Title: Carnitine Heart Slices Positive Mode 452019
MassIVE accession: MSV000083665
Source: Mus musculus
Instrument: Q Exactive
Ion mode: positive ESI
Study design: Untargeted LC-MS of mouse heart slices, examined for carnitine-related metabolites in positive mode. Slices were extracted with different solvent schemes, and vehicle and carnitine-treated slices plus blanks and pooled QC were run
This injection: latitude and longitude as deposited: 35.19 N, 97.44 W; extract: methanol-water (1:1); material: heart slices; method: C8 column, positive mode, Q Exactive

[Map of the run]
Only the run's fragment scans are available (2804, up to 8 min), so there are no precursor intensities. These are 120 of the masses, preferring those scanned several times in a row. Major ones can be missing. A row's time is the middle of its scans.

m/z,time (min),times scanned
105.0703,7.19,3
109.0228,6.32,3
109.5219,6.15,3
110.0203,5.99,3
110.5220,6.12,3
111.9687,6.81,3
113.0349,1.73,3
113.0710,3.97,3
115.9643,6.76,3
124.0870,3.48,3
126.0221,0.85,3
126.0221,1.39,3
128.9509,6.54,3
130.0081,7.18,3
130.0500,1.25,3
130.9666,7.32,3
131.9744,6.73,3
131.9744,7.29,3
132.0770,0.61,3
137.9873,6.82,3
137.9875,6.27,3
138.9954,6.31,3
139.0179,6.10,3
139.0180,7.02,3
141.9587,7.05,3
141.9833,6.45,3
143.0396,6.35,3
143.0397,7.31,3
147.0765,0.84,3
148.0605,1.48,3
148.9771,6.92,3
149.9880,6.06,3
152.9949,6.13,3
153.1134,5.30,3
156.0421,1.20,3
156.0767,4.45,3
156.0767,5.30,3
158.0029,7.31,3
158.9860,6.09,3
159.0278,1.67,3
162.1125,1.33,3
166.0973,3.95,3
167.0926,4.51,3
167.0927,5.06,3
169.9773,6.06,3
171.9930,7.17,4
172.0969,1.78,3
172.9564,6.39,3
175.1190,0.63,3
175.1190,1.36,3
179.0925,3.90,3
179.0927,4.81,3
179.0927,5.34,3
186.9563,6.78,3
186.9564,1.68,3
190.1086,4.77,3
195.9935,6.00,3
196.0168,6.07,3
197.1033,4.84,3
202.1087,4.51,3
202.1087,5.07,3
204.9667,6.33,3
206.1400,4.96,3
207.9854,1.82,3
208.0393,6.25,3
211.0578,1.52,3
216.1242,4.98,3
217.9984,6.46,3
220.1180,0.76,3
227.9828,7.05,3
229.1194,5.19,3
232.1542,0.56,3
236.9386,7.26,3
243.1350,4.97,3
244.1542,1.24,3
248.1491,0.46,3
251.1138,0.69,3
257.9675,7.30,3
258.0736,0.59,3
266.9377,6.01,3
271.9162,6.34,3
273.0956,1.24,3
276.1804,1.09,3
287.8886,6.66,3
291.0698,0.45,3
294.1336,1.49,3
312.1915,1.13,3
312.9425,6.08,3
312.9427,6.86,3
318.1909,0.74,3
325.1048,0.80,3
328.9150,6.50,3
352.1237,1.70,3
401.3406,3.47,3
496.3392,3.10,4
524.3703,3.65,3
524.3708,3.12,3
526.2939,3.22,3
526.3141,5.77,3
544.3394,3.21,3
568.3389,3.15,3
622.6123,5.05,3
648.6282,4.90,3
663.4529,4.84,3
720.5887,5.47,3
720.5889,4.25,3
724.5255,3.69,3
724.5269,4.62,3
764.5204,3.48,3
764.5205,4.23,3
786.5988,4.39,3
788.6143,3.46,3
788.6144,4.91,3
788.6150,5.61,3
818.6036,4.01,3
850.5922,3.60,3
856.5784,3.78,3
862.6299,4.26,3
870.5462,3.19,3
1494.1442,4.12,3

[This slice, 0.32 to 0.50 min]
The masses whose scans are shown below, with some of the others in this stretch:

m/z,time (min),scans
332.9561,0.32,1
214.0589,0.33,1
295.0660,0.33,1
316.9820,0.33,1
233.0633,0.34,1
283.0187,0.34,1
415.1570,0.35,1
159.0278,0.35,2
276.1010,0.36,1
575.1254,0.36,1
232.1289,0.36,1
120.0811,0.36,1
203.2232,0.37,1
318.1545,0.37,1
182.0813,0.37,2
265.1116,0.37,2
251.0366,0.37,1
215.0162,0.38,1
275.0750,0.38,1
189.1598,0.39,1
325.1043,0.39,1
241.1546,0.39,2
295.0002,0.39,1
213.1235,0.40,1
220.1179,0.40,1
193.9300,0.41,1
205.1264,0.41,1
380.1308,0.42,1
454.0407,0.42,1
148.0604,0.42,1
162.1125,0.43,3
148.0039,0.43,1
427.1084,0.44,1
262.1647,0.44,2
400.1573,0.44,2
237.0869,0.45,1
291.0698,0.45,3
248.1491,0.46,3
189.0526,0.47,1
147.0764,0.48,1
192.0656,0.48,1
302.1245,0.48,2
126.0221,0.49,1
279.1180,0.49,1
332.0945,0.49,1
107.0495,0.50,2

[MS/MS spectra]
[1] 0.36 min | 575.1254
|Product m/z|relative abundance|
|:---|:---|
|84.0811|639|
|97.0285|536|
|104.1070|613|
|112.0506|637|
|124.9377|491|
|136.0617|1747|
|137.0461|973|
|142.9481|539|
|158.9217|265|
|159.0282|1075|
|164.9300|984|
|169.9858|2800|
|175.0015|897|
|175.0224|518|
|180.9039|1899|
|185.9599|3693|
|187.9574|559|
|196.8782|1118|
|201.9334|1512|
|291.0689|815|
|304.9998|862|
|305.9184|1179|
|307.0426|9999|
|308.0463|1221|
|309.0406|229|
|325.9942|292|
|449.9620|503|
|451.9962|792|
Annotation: Candidate ion formulas, none certain: C16H29N6O13P2+, score 0.41. Fragments with one fitting formula: 137.0461 C5H5N4O+, 112.0506 C4H6N3O+, 104.1070 C5H14NO+, 84.0811 C5H10N+.

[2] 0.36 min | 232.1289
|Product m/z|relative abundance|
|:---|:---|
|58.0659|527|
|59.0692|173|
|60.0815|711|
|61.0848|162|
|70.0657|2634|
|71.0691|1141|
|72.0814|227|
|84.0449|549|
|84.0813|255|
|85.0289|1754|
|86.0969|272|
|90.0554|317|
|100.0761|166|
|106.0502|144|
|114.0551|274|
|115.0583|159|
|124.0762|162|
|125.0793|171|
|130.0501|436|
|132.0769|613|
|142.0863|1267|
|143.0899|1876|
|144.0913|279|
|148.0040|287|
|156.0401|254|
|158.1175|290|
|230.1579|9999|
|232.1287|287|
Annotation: Tentative composition C9H18N3O4+. The call may need more than this one scan.

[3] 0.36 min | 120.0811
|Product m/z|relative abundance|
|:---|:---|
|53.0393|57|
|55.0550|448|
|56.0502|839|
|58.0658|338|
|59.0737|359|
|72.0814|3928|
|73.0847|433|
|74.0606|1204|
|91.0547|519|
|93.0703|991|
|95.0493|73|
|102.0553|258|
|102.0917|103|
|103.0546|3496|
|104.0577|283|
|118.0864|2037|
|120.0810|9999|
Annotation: The ion is C8H10N+.

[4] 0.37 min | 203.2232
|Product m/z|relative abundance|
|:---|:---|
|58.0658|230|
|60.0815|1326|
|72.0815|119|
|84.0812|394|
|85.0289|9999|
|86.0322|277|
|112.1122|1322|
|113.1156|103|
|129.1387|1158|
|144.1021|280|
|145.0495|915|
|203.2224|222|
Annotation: The ion is C10H27N4+. Much of the strong signal is not assigned to this ion.

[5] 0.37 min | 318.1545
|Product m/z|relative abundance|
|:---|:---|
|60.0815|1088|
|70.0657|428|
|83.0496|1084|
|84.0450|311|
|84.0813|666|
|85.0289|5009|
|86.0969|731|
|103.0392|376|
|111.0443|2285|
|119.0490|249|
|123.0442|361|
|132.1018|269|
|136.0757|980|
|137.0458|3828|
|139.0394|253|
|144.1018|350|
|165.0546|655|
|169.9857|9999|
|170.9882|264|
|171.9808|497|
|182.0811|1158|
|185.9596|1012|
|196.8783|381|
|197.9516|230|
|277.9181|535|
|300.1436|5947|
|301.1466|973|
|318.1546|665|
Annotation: Tentatively the lipid CAR 7:2;O3 (C14H23NO7, [M+H]+).
Annotated peaks: 60.0815: C3H10N+; 70.0657: C4H8N+; 83.0496: C5H7O+; 84.0813: C5H10N+; 85.0289: C4H5O2+; 86.0969: C5H12N+; 111.0443: C6H7O2+; 136.0757: C8H10NO+; 137.0458: C4H9O5+; 165.0546: C9H9O3+; 182.0811: C9H12NO3+; 318.1546: C14H24NO7+ precursor

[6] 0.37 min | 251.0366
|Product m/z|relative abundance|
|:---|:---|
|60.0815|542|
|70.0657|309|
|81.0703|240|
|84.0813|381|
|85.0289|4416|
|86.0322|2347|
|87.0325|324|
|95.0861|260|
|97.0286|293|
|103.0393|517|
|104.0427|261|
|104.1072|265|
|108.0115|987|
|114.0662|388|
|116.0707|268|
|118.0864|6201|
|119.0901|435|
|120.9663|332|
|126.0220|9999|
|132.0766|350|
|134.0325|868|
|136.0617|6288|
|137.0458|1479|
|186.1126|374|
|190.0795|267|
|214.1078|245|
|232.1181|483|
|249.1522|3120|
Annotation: [2M+H]+ of C2H7NO3S; best candidate, uncertain: Taurine, NCCS(=O)(=O)O. This ion alone may not settle the call.
Annotated peaks: 60.0815: C3H10N+; 85.0289: C4H5O2+; 103.0393: C4H7O3+; 108.0115: C2H6NO2S+; 126.0220: C2H8NO3S+; 136.0617: C4H10NO4+; 137.0458: C4H9O5+

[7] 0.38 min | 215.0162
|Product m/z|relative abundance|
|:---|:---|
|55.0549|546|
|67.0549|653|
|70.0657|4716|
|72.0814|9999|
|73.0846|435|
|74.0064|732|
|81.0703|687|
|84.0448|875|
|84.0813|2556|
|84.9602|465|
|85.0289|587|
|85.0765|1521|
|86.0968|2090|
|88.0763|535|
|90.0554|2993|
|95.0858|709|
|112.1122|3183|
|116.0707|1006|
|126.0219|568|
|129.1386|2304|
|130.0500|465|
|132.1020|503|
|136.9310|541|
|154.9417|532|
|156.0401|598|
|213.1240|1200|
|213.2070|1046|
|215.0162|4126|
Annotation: Fragments with one fitting formula: 85.0289 C4H5O2+.

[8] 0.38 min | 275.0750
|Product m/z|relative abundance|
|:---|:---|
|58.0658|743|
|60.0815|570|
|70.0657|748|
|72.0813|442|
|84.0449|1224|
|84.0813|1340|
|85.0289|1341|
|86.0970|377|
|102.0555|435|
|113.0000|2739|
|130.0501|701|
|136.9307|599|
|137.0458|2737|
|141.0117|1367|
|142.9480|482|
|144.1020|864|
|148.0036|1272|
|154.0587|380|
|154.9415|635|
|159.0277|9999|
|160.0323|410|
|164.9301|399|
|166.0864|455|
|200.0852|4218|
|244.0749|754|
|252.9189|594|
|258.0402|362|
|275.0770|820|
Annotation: Ion C10H12N4NaO4+, likely [M+Na]+ of C10H12N4O4; structure open.
Structure candidates for C10H12N4O4 [M+Na]+, most likely first: Deoxyinosine, O=c1[nH]cnc2c1ncn2C1CC(O)C(CO)O1 (13%); something else (87%)
Annotated peaks: 58.0658: C3H8N+; 70.0657: C4H8N+; 72.0813: C4H10N+; 84.0449: C4H6NO+; 84.0813: C5H10N+; 85.0289: C4H5O2+; 102.0555: C4H8NO2+; 130.0501: C5H8NO3+; 137.0458: C5H5N4O+; 159.0277: C5H4N4NaO+; 166.0864: C9H12NO2+; 275.0770: C10H12N4NaO4+ precursor

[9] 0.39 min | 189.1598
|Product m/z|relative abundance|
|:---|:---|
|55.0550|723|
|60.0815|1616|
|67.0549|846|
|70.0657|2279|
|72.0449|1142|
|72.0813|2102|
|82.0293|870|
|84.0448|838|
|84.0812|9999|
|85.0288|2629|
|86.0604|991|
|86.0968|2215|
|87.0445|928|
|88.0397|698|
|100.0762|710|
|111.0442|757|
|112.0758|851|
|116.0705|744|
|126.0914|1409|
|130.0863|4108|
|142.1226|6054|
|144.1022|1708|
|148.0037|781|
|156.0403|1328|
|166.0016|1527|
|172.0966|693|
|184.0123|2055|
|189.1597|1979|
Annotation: Tentative composition C9H21N2O2+.
Annotated peaks: 55.0550: C4H7+; 60.0815: C3H10N+; 67.0549: C5H7+; 70.0657: C4H8N+; 72.0449: C3H6NO+; 72.0813: C4H10N+; 82.0293: C4H4NO+; 84.0448: C4H6NO+; 84.0812: C5H10N+; 85.0288: C4H5O2+; 86.0604: C4H8NO+; 86.0968: C5H12N+; 87.0445: C4H7O2+; 88.0397: C3H6NO2+; 100.0762: C5H10NO+; 112.0758: C6H10NO+; 116.0705: C5H10NO2+; 126.0914: C7H12NO+; 130.0863: C6H12NO2+; 142.1226: C8H16NO+; 144.1022: C7H14NO2+; 189.1597: C9H21N2O2+ precursor

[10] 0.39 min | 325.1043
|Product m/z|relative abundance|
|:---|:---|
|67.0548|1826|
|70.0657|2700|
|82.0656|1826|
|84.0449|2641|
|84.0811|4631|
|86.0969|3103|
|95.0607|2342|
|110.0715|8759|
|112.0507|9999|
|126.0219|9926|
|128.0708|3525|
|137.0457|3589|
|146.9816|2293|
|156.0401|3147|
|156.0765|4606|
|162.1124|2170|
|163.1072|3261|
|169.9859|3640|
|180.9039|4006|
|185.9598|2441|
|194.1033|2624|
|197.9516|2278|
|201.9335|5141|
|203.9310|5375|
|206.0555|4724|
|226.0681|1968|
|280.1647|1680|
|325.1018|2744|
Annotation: Fragments with one fitting formula: 112.0507 C4H6N3O+, 110.0715 C5H8N3+, 95.0607 C5H7N2+, 86.0969 C5H12N+, 84.0811 C5H10N+, 84.0449 C4H6NO+, 82.0656 C5H8N+, 70.0657 C4H8N+, 67.0548 C5H7+. Commonly read as 110.0715 (histidine immonium), 86.0969 (leucine or isoleucine immonium), 84.0811 (lysine or pipecolate immonium), though other structures fit.

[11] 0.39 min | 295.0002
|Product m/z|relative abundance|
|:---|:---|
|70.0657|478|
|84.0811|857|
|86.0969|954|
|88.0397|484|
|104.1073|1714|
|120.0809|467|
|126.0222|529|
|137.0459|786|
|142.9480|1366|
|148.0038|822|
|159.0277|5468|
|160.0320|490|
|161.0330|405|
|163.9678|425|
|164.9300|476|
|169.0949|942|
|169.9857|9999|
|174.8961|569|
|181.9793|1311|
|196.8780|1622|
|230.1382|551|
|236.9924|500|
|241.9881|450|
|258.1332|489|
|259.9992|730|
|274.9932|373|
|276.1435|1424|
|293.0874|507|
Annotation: Fragments with one fitting formula: 86.0969 C5H12N+, 84.0811 C5H10N+.

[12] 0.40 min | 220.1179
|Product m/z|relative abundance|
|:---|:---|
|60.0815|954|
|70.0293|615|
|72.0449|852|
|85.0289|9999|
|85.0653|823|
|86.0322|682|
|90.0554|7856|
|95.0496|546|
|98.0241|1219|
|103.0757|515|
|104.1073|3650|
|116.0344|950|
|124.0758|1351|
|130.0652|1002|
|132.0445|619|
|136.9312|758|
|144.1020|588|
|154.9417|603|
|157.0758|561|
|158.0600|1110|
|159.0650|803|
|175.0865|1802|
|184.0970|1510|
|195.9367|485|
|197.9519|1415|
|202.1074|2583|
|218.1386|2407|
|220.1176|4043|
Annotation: [M+H]+ of C9H17NO5; best candidate, uncertain: pantothenic acid, CC(C)(CO)C(O)C(=O)NCCC(=O)O.
Structure candidates for C9H17NO5 [M+H]+, most likely first: pantothenic acid, CC(C)(CO)C(O)C(=O)NCCC(=O)O (65%); CC(C)(CO)C(O)C(=O)OCCC(N)=O (8%); 3-[(2,4-dihydroxy-4-methylpentanoyl)amino]propanoic acid, CC(C)(O)CC(O)C(=O)NCCC(=O)O (6%); 3-[(3,5-dihydroxy-3-methylpentanoyl)amino]propanoic acid, CC(O)(CCO)CC(=O)NCCC(=O)O (3%); something else (18%)
Annotated peaks: 60.0815: C3H10N+; 70.0293: C3H4NO+; 72.0449: C3H6NO+; 85.0289: C4H5O2+; 85.0653: C5H9O+; 90.0554: C3H8NO2+; 95.0496: C6H7O+; 98.0241: C4H4NO2+; 103.0757: C5H11O2+; 104.1073: C5H14NO+; 116.0344: C4H6NO3+; 124.0758: C7H10NO+; 130.0652: C9H8N+; 132.0445: C8H6NO+; 144.1020: C7H14NO2+; 159.0650: C7H11O4+; 184.0970: C9H14NO3+; 202.1074: C9H16NO4+; 220.1176: C9H18NO5+ precursor

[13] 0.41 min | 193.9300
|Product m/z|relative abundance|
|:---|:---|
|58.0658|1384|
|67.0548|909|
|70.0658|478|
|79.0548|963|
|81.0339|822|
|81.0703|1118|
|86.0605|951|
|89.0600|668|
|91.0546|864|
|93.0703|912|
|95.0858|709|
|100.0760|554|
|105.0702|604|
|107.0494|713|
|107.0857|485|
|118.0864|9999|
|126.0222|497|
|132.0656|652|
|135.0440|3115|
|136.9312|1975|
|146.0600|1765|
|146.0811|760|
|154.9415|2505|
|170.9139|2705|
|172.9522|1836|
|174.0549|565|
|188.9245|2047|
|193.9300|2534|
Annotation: Likely iron adduct ion: FeC3H5NO3Cl+. This scan alone may not settle the call.

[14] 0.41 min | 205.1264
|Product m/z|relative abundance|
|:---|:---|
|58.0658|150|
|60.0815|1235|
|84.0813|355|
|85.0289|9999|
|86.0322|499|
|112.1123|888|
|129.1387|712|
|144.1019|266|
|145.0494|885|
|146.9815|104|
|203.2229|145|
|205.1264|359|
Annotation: [M]+ of C9H18NO4; a weak lead is Acetylcarnitine, CC(=O)OC(CC(=O)O)C[N+](C)(C)C or something close to it. What was isolated is the M+1 isotope of that ion.

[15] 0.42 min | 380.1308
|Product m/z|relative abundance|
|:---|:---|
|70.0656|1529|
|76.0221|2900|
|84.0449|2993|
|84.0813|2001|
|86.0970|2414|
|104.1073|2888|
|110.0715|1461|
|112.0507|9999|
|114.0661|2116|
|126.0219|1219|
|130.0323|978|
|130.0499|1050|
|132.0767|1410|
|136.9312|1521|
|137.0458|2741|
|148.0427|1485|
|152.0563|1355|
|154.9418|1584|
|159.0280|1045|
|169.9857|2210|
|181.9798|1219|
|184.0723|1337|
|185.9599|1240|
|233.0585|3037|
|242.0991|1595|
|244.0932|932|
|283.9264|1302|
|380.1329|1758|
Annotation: Candidate ion formulas, none certain: C14H18N7O6+, score 0.11. Fragments with one fitting formula: 130.0499 C5H8NO3+, 114.0661 C4H8N3O+, 112.0507 C4H6N3O+, 110.0715 C5H8N3+, 104.1073 C5H14NO+, 86.0970 C5H12N+, 84.0813 C5H10N+, 84.0449 C4H6NO+, 70.0656 C4H8N+. Commonly read as 104.1073 (choline), 84.0813 (lysine or pipecolate immonium), 84.0449 (glutamate or glutamine fragment), though other structures fit.

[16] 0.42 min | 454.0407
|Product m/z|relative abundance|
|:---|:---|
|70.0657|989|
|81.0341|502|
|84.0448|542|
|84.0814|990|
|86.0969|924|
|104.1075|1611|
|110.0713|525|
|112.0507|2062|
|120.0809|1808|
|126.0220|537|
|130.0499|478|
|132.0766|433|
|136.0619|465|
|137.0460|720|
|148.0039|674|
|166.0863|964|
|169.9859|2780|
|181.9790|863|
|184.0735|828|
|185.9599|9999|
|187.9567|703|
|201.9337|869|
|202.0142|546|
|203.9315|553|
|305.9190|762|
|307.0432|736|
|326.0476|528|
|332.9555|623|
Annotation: Likely inorganic or metal-containing ion. This scan alone may not settle the call.

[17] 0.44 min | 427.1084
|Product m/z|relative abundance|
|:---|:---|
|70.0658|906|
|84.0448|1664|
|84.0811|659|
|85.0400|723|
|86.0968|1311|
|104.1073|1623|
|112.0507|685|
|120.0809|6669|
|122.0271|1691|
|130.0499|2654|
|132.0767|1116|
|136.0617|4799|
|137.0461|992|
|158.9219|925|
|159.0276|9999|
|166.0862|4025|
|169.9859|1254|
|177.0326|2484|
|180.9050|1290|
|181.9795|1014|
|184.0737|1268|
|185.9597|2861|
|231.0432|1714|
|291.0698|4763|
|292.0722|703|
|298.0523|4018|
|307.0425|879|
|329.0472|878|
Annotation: Fragments with one fitting formula: 137.0461 C5H5N4O+, 130.0499 C5H8NO3+, 120.0809 C8H10N+, 112.0507 C4H6N3O+, 104.1073 C5H14NO+, 86.0968 C5H12N+, 85.0400 C3H5N2O+, 84.0811 C5H10N+, 84.0448 C4H6NO+, 70.0658 C4H8N+. Commonly read as 120.0809 (phenylalanine immonium), 104.1073 (choline), 84.0448 (glutamate or glutamine fragment), though other structures fit.

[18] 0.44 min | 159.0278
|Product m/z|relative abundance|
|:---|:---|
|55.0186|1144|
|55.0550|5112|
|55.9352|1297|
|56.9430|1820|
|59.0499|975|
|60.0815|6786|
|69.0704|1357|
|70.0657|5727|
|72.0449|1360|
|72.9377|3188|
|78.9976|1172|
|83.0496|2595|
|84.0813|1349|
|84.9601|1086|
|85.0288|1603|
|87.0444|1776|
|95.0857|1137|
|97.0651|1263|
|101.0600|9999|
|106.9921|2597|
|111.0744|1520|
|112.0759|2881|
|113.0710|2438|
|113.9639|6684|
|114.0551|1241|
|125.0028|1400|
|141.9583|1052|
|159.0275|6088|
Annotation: Precursor loses C2H2O3 to 85.0288. Fragments with one fitting formula: 87.0444 C4H7O2+, 85.0288 C4H5O2+, 83.0496 C5H7O+, 59.0499 C3H7O+, 55.0550 C4H7+, 55.0186 C3H3O+. Commonly read as 85.0288 (the acylcarnitine marker), though other structures fit.

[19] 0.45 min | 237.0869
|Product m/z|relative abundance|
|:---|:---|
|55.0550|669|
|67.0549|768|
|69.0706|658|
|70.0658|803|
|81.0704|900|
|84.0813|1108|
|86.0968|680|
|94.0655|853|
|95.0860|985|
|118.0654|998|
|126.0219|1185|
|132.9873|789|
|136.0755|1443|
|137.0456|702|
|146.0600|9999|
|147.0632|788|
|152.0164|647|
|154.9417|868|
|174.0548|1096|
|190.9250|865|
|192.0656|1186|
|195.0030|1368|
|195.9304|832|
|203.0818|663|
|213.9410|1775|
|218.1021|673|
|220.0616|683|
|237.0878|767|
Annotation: [M+H]+ of C11H12N2O4; best candidate, uncertain: Formylkynurenine, NC(CC(=O)c1ccccc1NC=O)C(=O)O.
Structure candidates for C11H12N2O4 [M+H]+, most likely first: Formylkynurenine, NC(CC(=O)c1ccccc1NC=O)C(=O)O (53%); something else (47%)
Annotated peaks: 55.0550: C4H7+; 67.0549: C5H7+; 69.0706: C5H9+; 70.0658: C4H8N+; 81.0704: C6H9+; 84.0813: C5H10N+; 94.0655: C6H8N+; 95.0860: C7H11+; 118.0654: C8H8N+; 136.0755: C8H10NO+; 146.0600: C9H8NO+; 174.0548: C10H8NO2+; 192.0656: C10H10NO3+; 220.0616: C11H10NO4+; 237.0878: C11H13N2O4+ precursor

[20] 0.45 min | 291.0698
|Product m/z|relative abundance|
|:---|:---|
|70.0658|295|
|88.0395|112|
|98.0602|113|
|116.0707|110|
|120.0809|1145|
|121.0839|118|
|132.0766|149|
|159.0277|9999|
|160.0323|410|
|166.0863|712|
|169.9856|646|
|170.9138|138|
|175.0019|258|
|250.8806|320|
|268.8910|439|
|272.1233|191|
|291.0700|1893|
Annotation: [M+Na]+ of C10H12N4O5, probably Inosine, O=c1nc[nH]c2c1ncn2C1OC(CO)C(O)C1O.
Structure candidates for C10H12N4O5 [M+Na]+, most likely first: Inosine, O=c1nc[nH]c2c1ncn2C1OC(CO)C(O)C1O (79%); something else (21%)
Annotated peaks: 120.0809: C8H10N+; 159.0277: C5H4N4NaO+; 166.0863: C9H12NO2+; 291.0700: C10H12N4NaO5+ precursor

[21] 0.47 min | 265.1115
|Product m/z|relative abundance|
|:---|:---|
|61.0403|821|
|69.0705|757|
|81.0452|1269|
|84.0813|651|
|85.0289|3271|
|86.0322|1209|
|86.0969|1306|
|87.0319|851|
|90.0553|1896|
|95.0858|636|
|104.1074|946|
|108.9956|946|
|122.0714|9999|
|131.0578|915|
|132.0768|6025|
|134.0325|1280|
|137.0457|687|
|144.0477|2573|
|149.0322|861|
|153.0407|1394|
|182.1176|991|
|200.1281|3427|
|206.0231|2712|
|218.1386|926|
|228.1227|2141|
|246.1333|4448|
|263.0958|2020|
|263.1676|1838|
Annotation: The ion is C12H17N4OS+. Much of the strong signal is not assigned to this ion.

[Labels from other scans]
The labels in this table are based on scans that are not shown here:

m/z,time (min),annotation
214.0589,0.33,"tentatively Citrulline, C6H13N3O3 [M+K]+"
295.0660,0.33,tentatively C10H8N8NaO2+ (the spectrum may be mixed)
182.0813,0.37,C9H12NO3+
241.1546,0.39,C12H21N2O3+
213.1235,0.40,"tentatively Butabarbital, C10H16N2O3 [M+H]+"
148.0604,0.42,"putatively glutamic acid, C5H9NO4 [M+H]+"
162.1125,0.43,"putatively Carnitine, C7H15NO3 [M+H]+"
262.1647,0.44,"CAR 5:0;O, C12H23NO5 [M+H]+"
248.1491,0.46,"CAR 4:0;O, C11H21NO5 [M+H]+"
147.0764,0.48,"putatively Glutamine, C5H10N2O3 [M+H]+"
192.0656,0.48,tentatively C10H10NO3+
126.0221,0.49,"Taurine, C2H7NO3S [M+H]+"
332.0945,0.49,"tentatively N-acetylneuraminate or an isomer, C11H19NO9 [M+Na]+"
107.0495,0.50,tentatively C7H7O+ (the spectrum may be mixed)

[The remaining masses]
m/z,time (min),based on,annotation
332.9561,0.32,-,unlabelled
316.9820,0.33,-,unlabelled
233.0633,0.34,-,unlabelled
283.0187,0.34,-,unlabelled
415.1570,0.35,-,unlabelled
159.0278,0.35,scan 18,unlabelled
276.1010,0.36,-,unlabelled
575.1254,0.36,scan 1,unlabelled
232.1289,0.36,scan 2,tentatively C9H18N3O4+
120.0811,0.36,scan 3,probably C8H10N+
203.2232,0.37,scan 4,probably C10H27N4+ (the spectrum may be mixed)
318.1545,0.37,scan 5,"tentatively CAR 7:2;O3, C14H23NO7 [M+H]+"
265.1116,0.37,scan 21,probably C12H17N4OS+ (the spectrum may be mixed)
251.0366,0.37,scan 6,"tentatively Taurine, C2H7NO3S [2M+H]+"
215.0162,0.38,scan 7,unlabelled
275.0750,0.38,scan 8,probably C10H12N4O4 [M+Na]+
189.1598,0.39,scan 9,tentatively C9H21N2O2+
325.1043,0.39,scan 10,unlabelled
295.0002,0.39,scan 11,unlabelled
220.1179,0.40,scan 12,"tentatively pantothenic acid, C9H17NO5 [M+H]+"
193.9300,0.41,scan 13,probably an iron adduct ion
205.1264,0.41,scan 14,perhaps an isotope peak of C9H18NO4+
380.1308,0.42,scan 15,unlabelled
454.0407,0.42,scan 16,probably an inorganic or metal-containing ion
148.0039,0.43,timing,probably [M+Na]+ of the molecule that gives 126.0221 (Taurine)
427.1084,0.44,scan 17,unlabelled
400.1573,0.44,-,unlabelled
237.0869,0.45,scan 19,"tentatively Formylkynurenine, C11H12N2O4 [M+H]+"
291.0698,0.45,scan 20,"likely Inosine, C10H12N4O5 [M+Na]+"
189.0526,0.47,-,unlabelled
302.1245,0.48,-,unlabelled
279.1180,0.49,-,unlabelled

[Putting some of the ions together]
- At 0.49 min, 2 masses probably come from one molecule, Taurine (C2H7NO3S): 126.0221 [M+H]+ and 148.0039 [M+Na]+.